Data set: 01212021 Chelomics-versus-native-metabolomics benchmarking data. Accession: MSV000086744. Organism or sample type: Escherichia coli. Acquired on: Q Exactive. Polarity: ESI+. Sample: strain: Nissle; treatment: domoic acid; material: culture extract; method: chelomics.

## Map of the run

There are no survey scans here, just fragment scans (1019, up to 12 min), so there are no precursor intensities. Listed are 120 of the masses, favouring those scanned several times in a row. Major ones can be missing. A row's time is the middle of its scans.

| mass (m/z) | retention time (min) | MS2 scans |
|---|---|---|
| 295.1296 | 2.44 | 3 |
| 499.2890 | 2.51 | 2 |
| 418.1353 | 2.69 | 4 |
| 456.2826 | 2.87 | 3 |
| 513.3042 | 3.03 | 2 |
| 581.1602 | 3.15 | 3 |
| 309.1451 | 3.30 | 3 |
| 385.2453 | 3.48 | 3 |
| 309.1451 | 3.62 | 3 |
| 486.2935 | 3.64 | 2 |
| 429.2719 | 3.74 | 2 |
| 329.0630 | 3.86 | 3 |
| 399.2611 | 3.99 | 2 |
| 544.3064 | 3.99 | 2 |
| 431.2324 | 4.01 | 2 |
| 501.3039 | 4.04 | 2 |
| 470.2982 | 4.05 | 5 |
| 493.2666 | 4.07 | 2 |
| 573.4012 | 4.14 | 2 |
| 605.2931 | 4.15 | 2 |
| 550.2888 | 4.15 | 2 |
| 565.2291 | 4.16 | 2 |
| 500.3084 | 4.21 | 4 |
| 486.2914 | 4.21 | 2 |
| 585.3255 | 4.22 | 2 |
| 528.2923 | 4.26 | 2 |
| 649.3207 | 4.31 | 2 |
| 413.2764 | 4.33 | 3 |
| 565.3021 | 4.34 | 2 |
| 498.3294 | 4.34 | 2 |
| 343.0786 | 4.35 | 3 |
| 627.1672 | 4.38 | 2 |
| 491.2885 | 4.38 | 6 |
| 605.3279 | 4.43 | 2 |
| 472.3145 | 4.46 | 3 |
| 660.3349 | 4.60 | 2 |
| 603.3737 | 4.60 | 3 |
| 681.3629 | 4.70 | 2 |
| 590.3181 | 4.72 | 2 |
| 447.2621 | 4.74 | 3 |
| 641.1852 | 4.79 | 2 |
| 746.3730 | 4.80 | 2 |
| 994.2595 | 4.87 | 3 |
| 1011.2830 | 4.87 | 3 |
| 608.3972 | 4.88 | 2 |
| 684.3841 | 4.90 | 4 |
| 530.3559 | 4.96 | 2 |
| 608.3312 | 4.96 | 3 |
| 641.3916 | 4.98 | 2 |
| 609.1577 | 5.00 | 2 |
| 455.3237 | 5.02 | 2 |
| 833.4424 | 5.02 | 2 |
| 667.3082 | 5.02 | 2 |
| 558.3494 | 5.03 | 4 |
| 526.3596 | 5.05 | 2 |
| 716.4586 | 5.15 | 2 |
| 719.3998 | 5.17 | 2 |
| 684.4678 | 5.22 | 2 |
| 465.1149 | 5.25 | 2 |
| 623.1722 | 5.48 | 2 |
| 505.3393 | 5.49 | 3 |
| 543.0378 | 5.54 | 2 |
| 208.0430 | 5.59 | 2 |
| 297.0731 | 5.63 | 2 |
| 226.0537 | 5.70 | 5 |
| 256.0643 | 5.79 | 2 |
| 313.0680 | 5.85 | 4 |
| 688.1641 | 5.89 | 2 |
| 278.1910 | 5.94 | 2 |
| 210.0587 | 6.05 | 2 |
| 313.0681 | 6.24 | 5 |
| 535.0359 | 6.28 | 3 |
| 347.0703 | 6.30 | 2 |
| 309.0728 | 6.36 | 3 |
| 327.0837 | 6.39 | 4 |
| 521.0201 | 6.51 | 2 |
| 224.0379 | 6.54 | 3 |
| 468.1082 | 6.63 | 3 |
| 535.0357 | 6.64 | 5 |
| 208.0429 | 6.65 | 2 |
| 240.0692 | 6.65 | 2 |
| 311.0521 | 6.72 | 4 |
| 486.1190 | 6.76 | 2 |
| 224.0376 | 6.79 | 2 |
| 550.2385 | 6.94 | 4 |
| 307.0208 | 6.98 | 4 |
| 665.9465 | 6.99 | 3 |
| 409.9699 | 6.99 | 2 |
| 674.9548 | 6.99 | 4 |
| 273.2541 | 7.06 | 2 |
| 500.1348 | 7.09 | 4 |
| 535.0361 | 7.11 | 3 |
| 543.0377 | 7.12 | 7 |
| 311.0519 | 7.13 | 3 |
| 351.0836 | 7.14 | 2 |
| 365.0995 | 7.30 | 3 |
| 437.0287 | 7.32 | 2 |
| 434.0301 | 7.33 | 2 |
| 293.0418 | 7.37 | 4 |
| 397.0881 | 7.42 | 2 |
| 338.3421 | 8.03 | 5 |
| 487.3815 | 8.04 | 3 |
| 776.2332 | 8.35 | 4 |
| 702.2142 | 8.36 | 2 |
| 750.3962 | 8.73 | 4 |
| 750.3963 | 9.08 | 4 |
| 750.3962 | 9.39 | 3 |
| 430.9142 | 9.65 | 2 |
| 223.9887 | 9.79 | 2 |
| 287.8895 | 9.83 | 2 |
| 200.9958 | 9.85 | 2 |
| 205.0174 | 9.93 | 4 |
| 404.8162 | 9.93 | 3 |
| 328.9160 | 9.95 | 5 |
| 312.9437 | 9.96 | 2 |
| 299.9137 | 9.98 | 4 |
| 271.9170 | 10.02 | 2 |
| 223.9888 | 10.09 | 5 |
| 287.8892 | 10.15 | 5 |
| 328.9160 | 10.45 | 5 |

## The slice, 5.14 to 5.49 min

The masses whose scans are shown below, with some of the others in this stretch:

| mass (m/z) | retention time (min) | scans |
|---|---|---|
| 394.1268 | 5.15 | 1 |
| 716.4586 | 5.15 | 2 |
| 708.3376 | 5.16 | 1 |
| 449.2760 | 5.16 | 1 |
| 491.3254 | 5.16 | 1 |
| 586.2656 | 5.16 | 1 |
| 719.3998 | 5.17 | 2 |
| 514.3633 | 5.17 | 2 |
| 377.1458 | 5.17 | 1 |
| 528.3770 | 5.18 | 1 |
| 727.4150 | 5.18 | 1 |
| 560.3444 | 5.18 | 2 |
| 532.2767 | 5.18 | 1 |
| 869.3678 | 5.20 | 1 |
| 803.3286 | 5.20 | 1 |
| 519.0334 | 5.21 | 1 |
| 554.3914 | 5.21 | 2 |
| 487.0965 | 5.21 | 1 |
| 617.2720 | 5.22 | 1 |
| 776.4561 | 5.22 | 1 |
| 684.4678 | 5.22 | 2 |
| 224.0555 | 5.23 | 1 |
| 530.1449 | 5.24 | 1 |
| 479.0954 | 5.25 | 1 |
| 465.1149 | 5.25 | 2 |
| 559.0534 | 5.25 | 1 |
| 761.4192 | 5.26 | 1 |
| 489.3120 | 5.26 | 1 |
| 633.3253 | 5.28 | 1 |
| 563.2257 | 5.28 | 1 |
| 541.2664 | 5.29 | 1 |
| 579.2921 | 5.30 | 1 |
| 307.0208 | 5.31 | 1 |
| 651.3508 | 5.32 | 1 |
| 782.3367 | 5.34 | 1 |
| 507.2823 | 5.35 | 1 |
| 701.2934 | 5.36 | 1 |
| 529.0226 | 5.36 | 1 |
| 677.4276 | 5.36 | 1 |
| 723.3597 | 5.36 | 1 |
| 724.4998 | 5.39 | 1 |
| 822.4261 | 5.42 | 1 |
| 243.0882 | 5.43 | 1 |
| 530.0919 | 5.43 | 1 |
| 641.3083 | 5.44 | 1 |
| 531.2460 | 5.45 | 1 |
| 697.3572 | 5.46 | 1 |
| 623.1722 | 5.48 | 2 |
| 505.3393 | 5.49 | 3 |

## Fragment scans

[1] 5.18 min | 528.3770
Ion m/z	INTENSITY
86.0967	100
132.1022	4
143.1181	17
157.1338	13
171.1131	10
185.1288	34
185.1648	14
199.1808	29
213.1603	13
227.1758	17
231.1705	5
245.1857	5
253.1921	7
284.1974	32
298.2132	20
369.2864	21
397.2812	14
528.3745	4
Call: [M+H]+ of C26H49N5O6; a weak lead is CC(C)CC(N)C(=O)NC(C(=O)NC(C)C(=O)NC(CC(C)C)C(=O)NC(CC(C)C)C(=O)O)C(C)C or something close to it. Confidence 0.51.
Assigned peaks: m/z 86.0967 C5H12N+ | m/z 132.1022 C6H14NO2+ | m/z 143.1181 C7H15N2O+ | m/z 157.1338 C8H17N2O+ | m/z 171.1131 C8H15N2O2+ | m/z 185.1288 C9H17N2O2+ | m/z 185.1648 C10H21N2O+ | m/z 199.1808 C11H23N2O+ | m/z 213.1603 C11H21N2O2+ | m/z 227.1758 C12H23N2O2+ | m/z 231.1705 C11H23N2O3+ | m/z 245.1857 C12H25N2O3+ | m/z 253.1921 C14H25N2O2+ | m/z 284.1974 C14H26N3O3+ | m/z 298.2132 C15H28N3O3+ | m/z 369.2864 C19H37N4O3+ | m/z 397.2812 C20H37N4O4+ | m/z 528.3745 C26H50N5O6+ precursor

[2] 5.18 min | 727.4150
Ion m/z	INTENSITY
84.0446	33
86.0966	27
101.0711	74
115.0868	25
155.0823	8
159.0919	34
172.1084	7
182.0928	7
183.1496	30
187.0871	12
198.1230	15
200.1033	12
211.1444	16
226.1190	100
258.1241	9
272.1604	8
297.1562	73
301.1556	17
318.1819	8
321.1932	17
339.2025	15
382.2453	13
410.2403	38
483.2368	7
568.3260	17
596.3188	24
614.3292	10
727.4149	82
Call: Ion C36H55N8O8+, likely [M+H]+ of C36H54N8O8; structure open. Confidence 0.99.
Assigned peaks: m/z 84.0446 C4H6NO+ | m/z 86.0966 C5H12N+ | m/z 101.0711 C4H9N2O+ | m/z 115.0868 C5H11N2O+ | m/z 155.0823 C7H11N2O2+ | m/z 159.0919 C10H11N2+ | m/z 172.1084 C7H14N3O2+ | m/z 182.0928 C8H12N3O2+ | m/z 183.1496 C10H19N2O+ | m/z 187.0871 C11H11N2O+ | m/z 200.1033 C8H14N3O3+ | m/z 211.1444 C11H19N2O2+ | m/z 226.1190 C10H16N3O3+ | m/z 258.1241 C14H16N3O2+ | m/z 272.1604 C12H22N3O4+ | m/z 301.1556 C17H21N2O3+ | m/z 318.1819 C17H24N3O3+ | m/z 321.1932 C16H25N4O3+ | m/z 410.2403 C19H32N5O5+ | m/z 596.3188 C30H42N7O6+ | m/z 614.3292 C30H44N7O7+ | m/z 727.4149 C36H55N8O8+ precursor

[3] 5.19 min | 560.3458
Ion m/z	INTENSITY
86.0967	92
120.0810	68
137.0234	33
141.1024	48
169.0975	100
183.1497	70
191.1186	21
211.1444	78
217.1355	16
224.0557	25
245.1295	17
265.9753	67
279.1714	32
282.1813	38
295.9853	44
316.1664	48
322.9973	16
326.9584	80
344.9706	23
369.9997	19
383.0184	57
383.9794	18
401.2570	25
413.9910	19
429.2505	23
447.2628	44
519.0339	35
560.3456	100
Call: Ion C29H46N5O6+, likely [M+H]+ of C29H45N5O6; structure open. Confidence 0.78. Likely class: Polypeptides.
Assigned peaks: m/z 86.0967 C5H12N+ | m/z 120.0810 C8H10N+ | m/z 137.0234 C7H5O3+ | m/z 141.1024 C7H13N2O+ | m/z 169.0975 C8H13N2O2+ | m/z 183.1497 C10H19N2O+ | m/z 191.1186 C11H15N2O+ | m/z 211.1444 C11H19N2O2+ | m/z 224.0557 C10H10NO5+ | m/z 245.1295 C14H17N2O2+ | m/z 279.1714 C15H23N2O3+ | m/z 282.1813 C14H24N3O3+ | m/z 316.1664 C17H22N3O3+ | m/z 429.2505 C23H33N4O4+ | m/z 560.3456 C29H46N5O6+ precursor

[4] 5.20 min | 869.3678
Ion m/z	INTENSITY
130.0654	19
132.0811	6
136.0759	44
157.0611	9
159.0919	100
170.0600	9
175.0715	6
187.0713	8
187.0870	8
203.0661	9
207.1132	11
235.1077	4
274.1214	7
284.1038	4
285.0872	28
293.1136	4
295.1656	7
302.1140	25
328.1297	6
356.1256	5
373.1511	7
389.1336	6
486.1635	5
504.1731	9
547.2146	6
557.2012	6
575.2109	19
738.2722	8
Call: Ion C40H53N8O14+, likely [M+H]+ of C40H52N8O14; structure open. Confidence 0.82. Likely class: Polypeptides.
Assigned peaks: m/z 130.0654 C9H8N+ | m/z 132.0811 C9H10N+ | m/z 136.0759 C8H10NO+ | m/z 157.0611 C6H9N2O3+ | m/z 159.0919 C10H11N2+ | m/z 170.0600 C11H8NO+ | m/z 175.0715 C6H11N2O4+ | m/z 187.0713 C7H11N2O4+ | m/z 187.0870 C11H11N2O+ | m/z 203.0661 C7H11N2O5+ | m/z 207.1132 C11H15N2O2+ | m/z 284.1038 C15H14N3O3+ | m/z 285.0872 C15H13N2O4+ | m/z 295.1656 C15H23N2O4+ | m/z 486.1635 C22H24N5O8+ | m/z 738.2722 C34H40N7O12+

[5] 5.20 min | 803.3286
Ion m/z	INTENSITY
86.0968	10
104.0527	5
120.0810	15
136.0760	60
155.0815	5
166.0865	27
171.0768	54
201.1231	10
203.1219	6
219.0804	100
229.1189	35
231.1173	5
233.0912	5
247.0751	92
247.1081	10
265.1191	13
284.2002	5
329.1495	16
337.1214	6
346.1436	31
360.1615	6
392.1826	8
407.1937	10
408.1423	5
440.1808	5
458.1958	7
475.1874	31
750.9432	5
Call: By mass alone: 171.0768 C7H11N2O3+, 136.0760 C8H10NO+, 120.0810 C8H10N+, 86.0968 C5H12N+. Possible markers: 136.0760 (tyrosine immonium), 120.0810 (phenylalanine immonium).

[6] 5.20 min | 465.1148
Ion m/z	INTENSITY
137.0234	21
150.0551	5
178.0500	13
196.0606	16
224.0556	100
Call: Tentatively 2,3-dihydroxy-N-benzoylserine dimer, O=C(NC(COC(=O)C(CO)NC(=O)c1cccc(O)c1O)C(=O)O)c1cccc(O)c1O (C20H20N2O11, [M+H]+). Confidence 0.58.
Assigned peaks: m/z 137.0234 C7H5O3+ | m/z 150.0551 C8H8NO2+ | m/z 178.0500 C9H8NO3+ | m/z 196.0606 C9H10NO4+ | m/z 224.0556 C10H10NO5+
Possible structures for C20H20N2O11 [M+H]+ (probability): 0.58 2,3-dihydroxy-N-benzoylserine dimer, O=C(NC(COC(=O)C(CO)NC(=O)c1cccc(O)c1O)C(=O)O)c1cccc(O)c1O | 0.42 not listed

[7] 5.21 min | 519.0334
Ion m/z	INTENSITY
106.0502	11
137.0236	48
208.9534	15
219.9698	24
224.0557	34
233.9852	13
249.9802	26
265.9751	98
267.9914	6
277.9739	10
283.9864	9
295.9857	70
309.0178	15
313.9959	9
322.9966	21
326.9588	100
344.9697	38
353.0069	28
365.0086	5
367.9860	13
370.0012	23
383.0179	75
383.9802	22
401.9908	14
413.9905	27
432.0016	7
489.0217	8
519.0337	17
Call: By mass alone: 106.0502 C3H8NO3+.

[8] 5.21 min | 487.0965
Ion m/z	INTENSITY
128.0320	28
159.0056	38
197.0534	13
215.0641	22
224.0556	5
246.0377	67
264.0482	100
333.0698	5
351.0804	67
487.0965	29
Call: Appears at about the same time as scan 6, and together they fit one molecule, C20H20N2O11, as [M+H]+ there and [M+Na]+ here. [M+Na]+ of C20H20N2O11, probably 2,3-dihydroxy-N-benzoylserine dimer, O=C(NC(COC(=O)C(CO)NC(=O)c1cccc(O)c1O)C(=O)O)c1cccc(O)c1O. Confidence 0.74. Likely class: Peptidomimetics.
Assigned peaks: m/z 128.0320 C3H7NNaO3+ | m/z 159.0056 C7H4NaO3+ | m/z 197.0534 C6H10N2NaO4+ | m/z 215.0641 C6H12N2NaO5+ | m/z 224.0556 C10H10NO5+ | m/z 246.0377 C10H9NNaO5+ | m/z 264.0482 C10H11NNaO6+ | m/z 333.0698 C13H14N2NaO7+ | m/z 351.0804 C13H16N2NaO8+ | m/z 487.0965 C20H20N2NaO11+ precursor
Possible structures for C20H20N2O11 [M+Na]+ (probability): 0.74 2,3-dihydroxy-N-benzoylserine dimer, O=C(NC(COC(=O)C(CO)NC(=O)c1cccc(O)c1O)C(=O)O)c1cccc(O)c1O | 0.26 not listed

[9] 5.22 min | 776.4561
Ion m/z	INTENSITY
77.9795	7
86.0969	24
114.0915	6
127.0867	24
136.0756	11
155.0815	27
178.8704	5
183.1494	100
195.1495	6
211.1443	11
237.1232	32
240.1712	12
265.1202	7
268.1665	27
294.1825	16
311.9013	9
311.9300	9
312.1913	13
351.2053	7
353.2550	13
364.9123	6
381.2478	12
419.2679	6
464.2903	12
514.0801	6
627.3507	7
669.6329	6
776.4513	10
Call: Ion C38H62N7O10+, likely [M+H]+ of C38H61N7O10; structure open. Confidence 0.85. Likely class: Polypeptides.
Assigned peaks: m/z 86.0969 C5H12N+ | m/z 114.0915 C6H12NO+ | m/z 127.0867 C6H11N2O+ | m/z 136.0756 C8H10NO+ | m/z 155.0815 C7H11N2O2+ | m/z 183.1494 C10H19N2O+ | m/z 195.1495 C11H19N2O+ | m/z 211.1443 C11H19N2O2+ | m/z 237.1232 C12H17N2O3+ | m/z 240.1712 C12H22N3O2+ | m/z 265.1202 C14H13N6+ | m/z 268.1665 C13H22N3O3+ | m/z 294.1825 C15H24N3O3+ | m/z 312.1913 C15H26N3O4+ | m/z 464.2903 C28H38N3O3+ | m/z 627.3507 C32H47N6O7+ | m/z 776.4513 C38H62N7O10+ precursor

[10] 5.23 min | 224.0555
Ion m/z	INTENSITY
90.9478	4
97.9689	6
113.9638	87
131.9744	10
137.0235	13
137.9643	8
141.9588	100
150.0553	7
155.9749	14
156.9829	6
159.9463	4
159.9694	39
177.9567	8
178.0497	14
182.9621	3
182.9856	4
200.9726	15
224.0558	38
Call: Ion C10H10NO5+, likely [M+H]+ of C10H9NO5; structure open. Some main peaks are unassigned, so the spectrum may be mixed.

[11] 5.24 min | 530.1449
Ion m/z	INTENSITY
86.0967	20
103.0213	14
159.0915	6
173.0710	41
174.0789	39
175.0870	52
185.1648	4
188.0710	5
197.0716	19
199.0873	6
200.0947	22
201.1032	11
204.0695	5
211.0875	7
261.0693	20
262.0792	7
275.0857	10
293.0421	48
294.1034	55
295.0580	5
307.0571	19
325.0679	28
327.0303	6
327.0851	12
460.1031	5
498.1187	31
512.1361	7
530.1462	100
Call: Ranked ion formulas (unconfirmed): C21H28N3O11S+ 0.60. Top candidate: [M+H]+ of C21H27N3O11S. If C21H28N3O11S+: assigned ions: 512.1361 C21H26N3O10S+, 498.1187 C20H24N3O10S+, 460.1031 C17H22N3O10S+, 327.0851 C10H19N2O8S+, 325.0679 C13H13N2O8+, 307.0571 C13H11N2O7+, 275.0857 C14H15N2O2S+, 204.0695 C8H14NO3S+, 201.1032 C12H13N2O+, 199.0873 C12H11N2O+, 197.0716 C12H9N2O+, 188.0710 C11H10NO2+, 185.1648 C10H21N2O+, 175.0870 C10H11N2O+, 173.0710 C10H9N2O+, 159.0915 C10H11N2+, 103.0213 C4H7OS+, 86.0967 C5H12N+. Losses from the precursor: CH4O to 498.1187.

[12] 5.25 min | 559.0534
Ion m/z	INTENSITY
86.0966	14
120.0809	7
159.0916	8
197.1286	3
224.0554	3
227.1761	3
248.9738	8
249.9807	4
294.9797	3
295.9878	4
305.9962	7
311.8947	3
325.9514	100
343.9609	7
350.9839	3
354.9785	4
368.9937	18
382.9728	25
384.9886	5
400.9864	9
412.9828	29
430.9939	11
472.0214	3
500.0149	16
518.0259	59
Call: Ranked ion formulas (unconfirmed): C16H19N2O20+ 0.23. By mass alone: 159.0916 C10H11N2+, 120.0809 C8H10N+, 86.0966 C5H12N+.

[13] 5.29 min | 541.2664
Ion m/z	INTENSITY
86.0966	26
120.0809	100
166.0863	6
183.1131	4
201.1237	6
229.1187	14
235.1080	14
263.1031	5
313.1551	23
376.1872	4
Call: Ion C28H37N4O7+, likely [M+H]+ of C28H36N4O7; structure open. Confidence 1.00. Likely class: Polypeptides.
Assigned peaks: m/z 86.0966 C5H12N+ | m/z 120.0809 C8H10N+ | m/z 166.0863 C9H12NO2+ | m/z 201.1237 C9H17N2O3+ | m/z 229.1187 C10H17N2O4+ | m/z 235.1080 C12H15N2O3+ | m/z 263.1031 C13H15N2O4+ | m/z 313.1551 C18H21N2O3+
Possible structures for C28H36N4O7 [M+H]+ (probability): 0.16 CC(C)CC(N)C(=O)NC(CC(=O)O)C(=O)NC(Cc1ccccc1)C(=O)NC(Cc1ccccc1)C(=O)O (in silico) | 0.84 not listed

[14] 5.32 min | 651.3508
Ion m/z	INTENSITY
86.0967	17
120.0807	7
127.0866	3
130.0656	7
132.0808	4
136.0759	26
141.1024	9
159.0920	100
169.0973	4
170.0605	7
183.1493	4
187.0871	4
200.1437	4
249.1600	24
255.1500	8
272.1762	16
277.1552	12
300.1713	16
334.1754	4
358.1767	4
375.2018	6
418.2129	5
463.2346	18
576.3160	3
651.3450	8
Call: Ion C34H47N6O7+, likely [M+H]+ of C34H46N6O7; structure open. Confidence 0.99.
Assigned peaks: m/z 86.0967 C5H12N+ | m/z 120.0807 C8H10N+ | m/z 130.0656 C9H8N+ | m/z 136.0759 C8H10NO+ | m/z 141.1024 C7H13N2O+ | m/z 159.0920 C10H11N2+ | m/z 169.0973 C8H13N2O2+ | m/z 170.0605 C11H8NO+ | m/z 183.1493 C10H19N2O+ | m/z 249.1600 C14H21N2O2+ | m/z 255.1500 C16H19N2O+ | m/z 272.1762 C16H22N3O+ | m/z 277.1552 C15H21N2O3+ | m/z 300.1713 C17H22N3O2+ | m/z 358.1767 C19H24N3O4+ | m/z 375.2018 C19H27N4O4+ | m/z 418.2129 C25H28N3O3+ | m/z 463.2346 C26H31N4O4+ | m/z 651.3450 C34H47N6O7+ precursor

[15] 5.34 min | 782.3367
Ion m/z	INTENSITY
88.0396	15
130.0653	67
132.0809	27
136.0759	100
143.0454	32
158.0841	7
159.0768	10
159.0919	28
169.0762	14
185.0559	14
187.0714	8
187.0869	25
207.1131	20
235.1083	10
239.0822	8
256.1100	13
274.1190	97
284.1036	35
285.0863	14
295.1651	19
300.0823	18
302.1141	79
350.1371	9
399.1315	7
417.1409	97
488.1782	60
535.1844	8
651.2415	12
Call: Ion C37H48N7O12+, likely [M+H]+ of C37H47N7O12; structure open. Confidence 0.99. Likely class: Polypeptides.
Assigned peaks: m/z 88.0396 C3H6NO2+ | m/z 130.0653 C9H8N+ | m/z 132.0809 C9H10N+ | m/z 136.0759 C8H10NO+ | m/z 143.0454 C5H7N2O3+ | m/z 159.0768 C6H11N2O3+ | m/z 159.0919 C10H11N2+ | m/z 169.0762 C11H9N2+ | m/z 185.0559 C7H9N2O4+ | m/z 187.0714 C7H11N2O4+ | m/z 187.0869 C11H11N2O+ | m/z 207.1131 C11H15N2O2+ | m/z 235.1083 C12H15N2O3+ | m/z 239.0822 C14H11N2O2+ | m/z 256.1100 C16H16O3+• | m/z 274.1190 C14H16N3O3+ | m/z 284.1036 C15H14N3O3+ | m/z 295.1651 C15H23N2O4+ | m/z 350.1371 C17H16N7O2+ | m/z 399.1315 C19H19N4O6+ | m/z 651.2415 C31H35N6O10+

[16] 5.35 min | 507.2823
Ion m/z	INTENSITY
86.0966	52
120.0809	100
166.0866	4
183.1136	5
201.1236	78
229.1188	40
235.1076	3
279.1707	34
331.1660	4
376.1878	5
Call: Ion C25H39N4O7+, likely [M+H]+ of C25H38N4O7; structure open. Confidence 0.99.
Assigned peaks: m/z 86.0966 C5H12N+ | m/z 120.0809 C8H10N+ | m/z 166.0866 C9H12NO2+ | m/z 183.1136 C9H15N2O2+ | m/z 201.1236 C9H17N2O3+ | m/z 229.1188 C10H17N2O4+ | m/z 279.1707 C15H23N2O3+ | m/z 376.1878 C19H26N3O5+

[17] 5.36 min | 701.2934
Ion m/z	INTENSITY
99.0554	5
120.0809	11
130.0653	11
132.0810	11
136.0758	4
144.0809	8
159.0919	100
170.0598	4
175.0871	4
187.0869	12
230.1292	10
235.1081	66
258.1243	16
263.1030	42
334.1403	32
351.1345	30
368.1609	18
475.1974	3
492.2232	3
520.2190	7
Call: Ion C36H41N6O9+, likely [M+H]+ of C36H40N6O9; structure open. Confidence 1.00. Likely class: Polypeptides.
Assigned peaks: m/z 99.0554 C4H7N2O+ | m/z 120.0809 C8H10N+ | m/z 130.0653 C9H8N+ | m/z 132.0810 C9H10N+ | m/z 144.0809 C10H10N+ | m/z 159.0919 C10H11N2+ | m/z 170.0598 C11H8NO+ | m/z 175.0871 C10H11N2O+ | m/z 187.0869 C11H11N2O+ | m/z 230.1292 C13H16N3O+ | m/z 235.1081 C12H15N2O3+ | m/z 258.1243 C14H16N3O2+ | m/z 263.1030 C13H15N2O4+ | m/z 334.1403 C16H20N3O5+ | m/z 368.1609 C20H22N3O4+ | m/z 520.2190 C27H30N5O6+
Possible structures for C36H40N6O9 [M+H]+ (probability): 0.22 CC(NC(=O)C(Cc1ccccc1)NC(=O)C(N)CC(=O)O)C(=O)NC(Cc1c[nH]c2ccccc12)C(=O)NC(Cc1ccc(O)cc1)C(=O)O (in silico) | 0.78 not listed

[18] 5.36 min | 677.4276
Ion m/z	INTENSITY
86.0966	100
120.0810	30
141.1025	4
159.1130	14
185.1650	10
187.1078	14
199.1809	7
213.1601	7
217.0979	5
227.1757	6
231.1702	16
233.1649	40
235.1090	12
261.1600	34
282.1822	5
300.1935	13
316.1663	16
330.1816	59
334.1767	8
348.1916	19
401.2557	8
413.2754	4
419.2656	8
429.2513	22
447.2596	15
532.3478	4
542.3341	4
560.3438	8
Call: By mass alone: 159.1130 C7H15N2O2+, 120.0810 C8H10N+, 86.0966 C5H12N+. Possible markers: 120.0810 (phenylalanine immonium), 86.0966 (leucine or isoleucine immonium).

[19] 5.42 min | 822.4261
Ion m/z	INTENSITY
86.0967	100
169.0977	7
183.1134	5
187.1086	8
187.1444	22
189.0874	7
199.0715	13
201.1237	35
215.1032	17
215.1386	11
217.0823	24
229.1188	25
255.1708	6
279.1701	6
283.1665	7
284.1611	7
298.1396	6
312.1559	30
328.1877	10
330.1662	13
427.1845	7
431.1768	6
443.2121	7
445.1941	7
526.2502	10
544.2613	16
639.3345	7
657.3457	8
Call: Ion C38H60N7O13+, likely [M+H]+ of C38H59N7O13; structure open. Confidence 0.98.
Assigned peaks: m/z 86.0967 C5H12N+ | m/z 169.0977 C8H13N2O2+ | m/z 183.1134 C9H15N2O2+ | m/z 187.1086 C8H15N2O3+ | m/z 187.1444 C9H19N2O2+ | m/z 189.0874 C7H13N2O4+ | m/z 199.0715 C8H11N2O4+ | m/z 201.1237 C9H17N2O3+ | m/z 215.1032 C9H15N2O4+ | m/z 215.1386 C10H19N2O3+ | m/z 217.0823 C8H13N2O5+ | m/z 229.1188 C10H17N2O4+ | m/z 255.1708 C13H23N2O3+ | m/z 279.1701 C15H23N2O3+ | m/z 298.1396 C13H20N3O5+ | m/z 330.1662 C14H24N3O6+ | m/z 544.2613 C23H38N5O10+ | m/z 639.3345 C29H47N6O10+ | m/z 657.3457 C29H49N6O11+

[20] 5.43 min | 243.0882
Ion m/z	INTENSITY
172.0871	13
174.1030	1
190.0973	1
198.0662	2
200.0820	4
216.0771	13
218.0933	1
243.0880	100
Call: [M+H]+, C12H10N4O2, Cc1cc2nc3nc(O)nc(O)c3nc2cc1C, lumichrome [level 2]. Belongs to Organoheterocyclic compounds / Pteridines and derivatives.
Assigned peaks: m/z 172.0871 C10H10N3+ | m/z 198.0662 C11H8N3O+ | m/z 200.0820 C11H10N3O+ | m/z 216.0771 C11H10N3O2+ | m/z 243.0880 C12H11N4O2+ precursor

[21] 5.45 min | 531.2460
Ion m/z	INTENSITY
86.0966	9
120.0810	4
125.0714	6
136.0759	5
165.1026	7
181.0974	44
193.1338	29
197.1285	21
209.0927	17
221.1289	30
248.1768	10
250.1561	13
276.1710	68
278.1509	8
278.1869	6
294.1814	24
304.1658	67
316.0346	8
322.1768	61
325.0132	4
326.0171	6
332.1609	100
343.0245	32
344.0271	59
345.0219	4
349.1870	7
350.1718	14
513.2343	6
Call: Ranked ion formulas (unconfirmed): C26H35N4O8+ 0.34. By mass alone: 165.1026 C9H13N2O+, 125.0714 C6H9N2O+, 86.0966 C5H12N+.

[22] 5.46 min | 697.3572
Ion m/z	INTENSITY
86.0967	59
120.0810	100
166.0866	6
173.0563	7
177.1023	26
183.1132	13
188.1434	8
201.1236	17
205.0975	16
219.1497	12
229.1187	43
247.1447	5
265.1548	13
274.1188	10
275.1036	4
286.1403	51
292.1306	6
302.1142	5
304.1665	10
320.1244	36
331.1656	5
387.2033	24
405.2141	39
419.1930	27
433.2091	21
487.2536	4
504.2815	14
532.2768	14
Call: Ion C35H49N6O9+, likely [M+H]+ of C35H48N6O9; structure open. Confidence 0.99.
Assigned peaks: m/z 86.0967 C5H12N+ | m/z 120.0810 C8H10N+ | m/z 166.0866 C9H12NO2+ | m/z 177.1023 C10H13N2O+ | m/z 183.1132 C9H15N2O2+ | m/z 188.1434 C13H18N+ | m/z 201.1236 C9H17N2O3+ | m/z 205.0975 C11H13N2O2+ | m/z 219.1497 C13H19N2O+ | m/z 229.1187 C10H17N2O4+ | m/z 247.1447 C14H19N2O2+ | m/z 265.1548 C14H21N2O3+ | m/z 274.1188 C14H16N3O3+ | m/z 286.1403 C12H20N3O5+ | m/z 292.1306 C14H18N3O4+ | m/z 302.1142 C15H16N3O4+ | m/z 304.1665 C16H22N3O3+ | m/z 320.1244 C15H18N3O5+ | m/z 331.1656 C18H23N2O4+ | m/z 419.1930 C20H27N4O6+ | m/z 433.2091 C21H29N4O6+ | m/z 504.2815 C25H38N5O6+ | m/z 532.2768 C26H38N5O7+

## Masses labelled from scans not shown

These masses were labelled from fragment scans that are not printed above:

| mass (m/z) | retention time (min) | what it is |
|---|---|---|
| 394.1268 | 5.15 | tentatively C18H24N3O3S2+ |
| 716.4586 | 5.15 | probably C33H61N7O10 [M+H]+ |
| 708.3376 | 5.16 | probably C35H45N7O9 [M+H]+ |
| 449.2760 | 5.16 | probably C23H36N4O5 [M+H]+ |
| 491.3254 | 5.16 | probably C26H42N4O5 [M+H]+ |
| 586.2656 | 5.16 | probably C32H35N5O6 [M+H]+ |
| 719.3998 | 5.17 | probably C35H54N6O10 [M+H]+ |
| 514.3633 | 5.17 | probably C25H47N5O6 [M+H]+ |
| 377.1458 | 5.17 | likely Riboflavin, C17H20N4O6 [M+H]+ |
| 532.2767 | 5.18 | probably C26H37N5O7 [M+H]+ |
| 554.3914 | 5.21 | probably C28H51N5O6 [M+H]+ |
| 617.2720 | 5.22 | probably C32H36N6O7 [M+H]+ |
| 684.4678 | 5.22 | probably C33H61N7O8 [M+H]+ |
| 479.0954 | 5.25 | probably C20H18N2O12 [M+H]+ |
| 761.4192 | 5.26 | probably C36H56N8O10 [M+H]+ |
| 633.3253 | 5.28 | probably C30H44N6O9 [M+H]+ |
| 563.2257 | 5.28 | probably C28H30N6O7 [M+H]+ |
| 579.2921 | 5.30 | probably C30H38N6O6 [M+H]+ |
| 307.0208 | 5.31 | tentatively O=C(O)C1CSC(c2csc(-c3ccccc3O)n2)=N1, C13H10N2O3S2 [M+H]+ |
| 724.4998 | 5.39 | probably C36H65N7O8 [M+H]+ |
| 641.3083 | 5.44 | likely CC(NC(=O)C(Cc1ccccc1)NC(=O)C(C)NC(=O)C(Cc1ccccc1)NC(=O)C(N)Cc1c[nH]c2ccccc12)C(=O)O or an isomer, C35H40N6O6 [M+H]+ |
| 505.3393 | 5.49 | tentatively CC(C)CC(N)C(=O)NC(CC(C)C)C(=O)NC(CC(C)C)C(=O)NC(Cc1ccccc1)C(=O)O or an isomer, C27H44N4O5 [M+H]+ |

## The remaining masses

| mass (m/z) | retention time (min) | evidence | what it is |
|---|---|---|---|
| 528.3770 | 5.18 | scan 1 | tentatively CC(C)CC(N)C(=O)NC(C(=O)NC(C)C(=O)NC(CC(C)C)C(=O)NC(CC(C)C)C(=O)O)C(C)C or an isomer, C26H49N5O6 [M+H]+ |
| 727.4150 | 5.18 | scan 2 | probably C36H54N8O8 [M+H]+ |
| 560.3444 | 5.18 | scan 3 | probably C29H45N5O6 [M+H]+ |
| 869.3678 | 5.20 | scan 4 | probably C40H52N8O14 [M+H]+ |
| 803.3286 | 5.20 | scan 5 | unassigned |
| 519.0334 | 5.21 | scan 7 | unassigned |
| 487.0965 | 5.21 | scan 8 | likely 2,3-dihydroxy-N-benzoylserine dimer, C20H20N2O11 [M+Na]+ |
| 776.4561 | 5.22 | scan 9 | probably C38H61N7O10 [M+H]+ |
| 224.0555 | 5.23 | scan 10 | probably C10H9NO5 [M+H]+ (the spectrum may be mixed) |
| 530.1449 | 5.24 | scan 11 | unassigned |
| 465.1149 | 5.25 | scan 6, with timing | probably [M+H]+ of the molecule that gives 487.0965 (likely 2,3-dihydroxy-N-benzoylserine dimer) |
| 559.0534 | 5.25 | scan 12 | unassigned |
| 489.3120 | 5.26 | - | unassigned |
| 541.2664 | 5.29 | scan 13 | probably C28H36N4O7 [M+H]+ |
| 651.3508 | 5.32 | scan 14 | probably C34H46N6O7 [M+H]+ |
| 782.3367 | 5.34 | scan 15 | probably C37H47N7O12 [M+H]+ |
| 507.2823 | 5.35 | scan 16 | probably C25H38N4O7 [M+H]+ |
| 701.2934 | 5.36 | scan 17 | probably C36H40N6O9 [M+H]+ |
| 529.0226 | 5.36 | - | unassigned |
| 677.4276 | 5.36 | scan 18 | unassigned |
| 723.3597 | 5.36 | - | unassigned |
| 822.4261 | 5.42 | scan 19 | probably C38H59N7O13 [M+H]+ |
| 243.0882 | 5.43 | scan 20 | putatively lumichrome, C12H10N4O2 [M+H]+ |
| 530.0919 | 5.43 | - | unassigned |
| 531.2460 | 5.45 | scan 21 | unassigned |
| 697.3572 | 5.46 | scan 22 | probably C35H48N6O9 [M+H]+ |
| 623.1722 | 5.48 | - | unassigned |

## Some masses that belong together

- At 5.21 min, 2 masses probably come from one molecule, likely 2,3-dihydroxy-N-benzoylserine dimer (C20H20N2O11): 487.0965 [M+Na]+ and 465.1149 [M+H]+.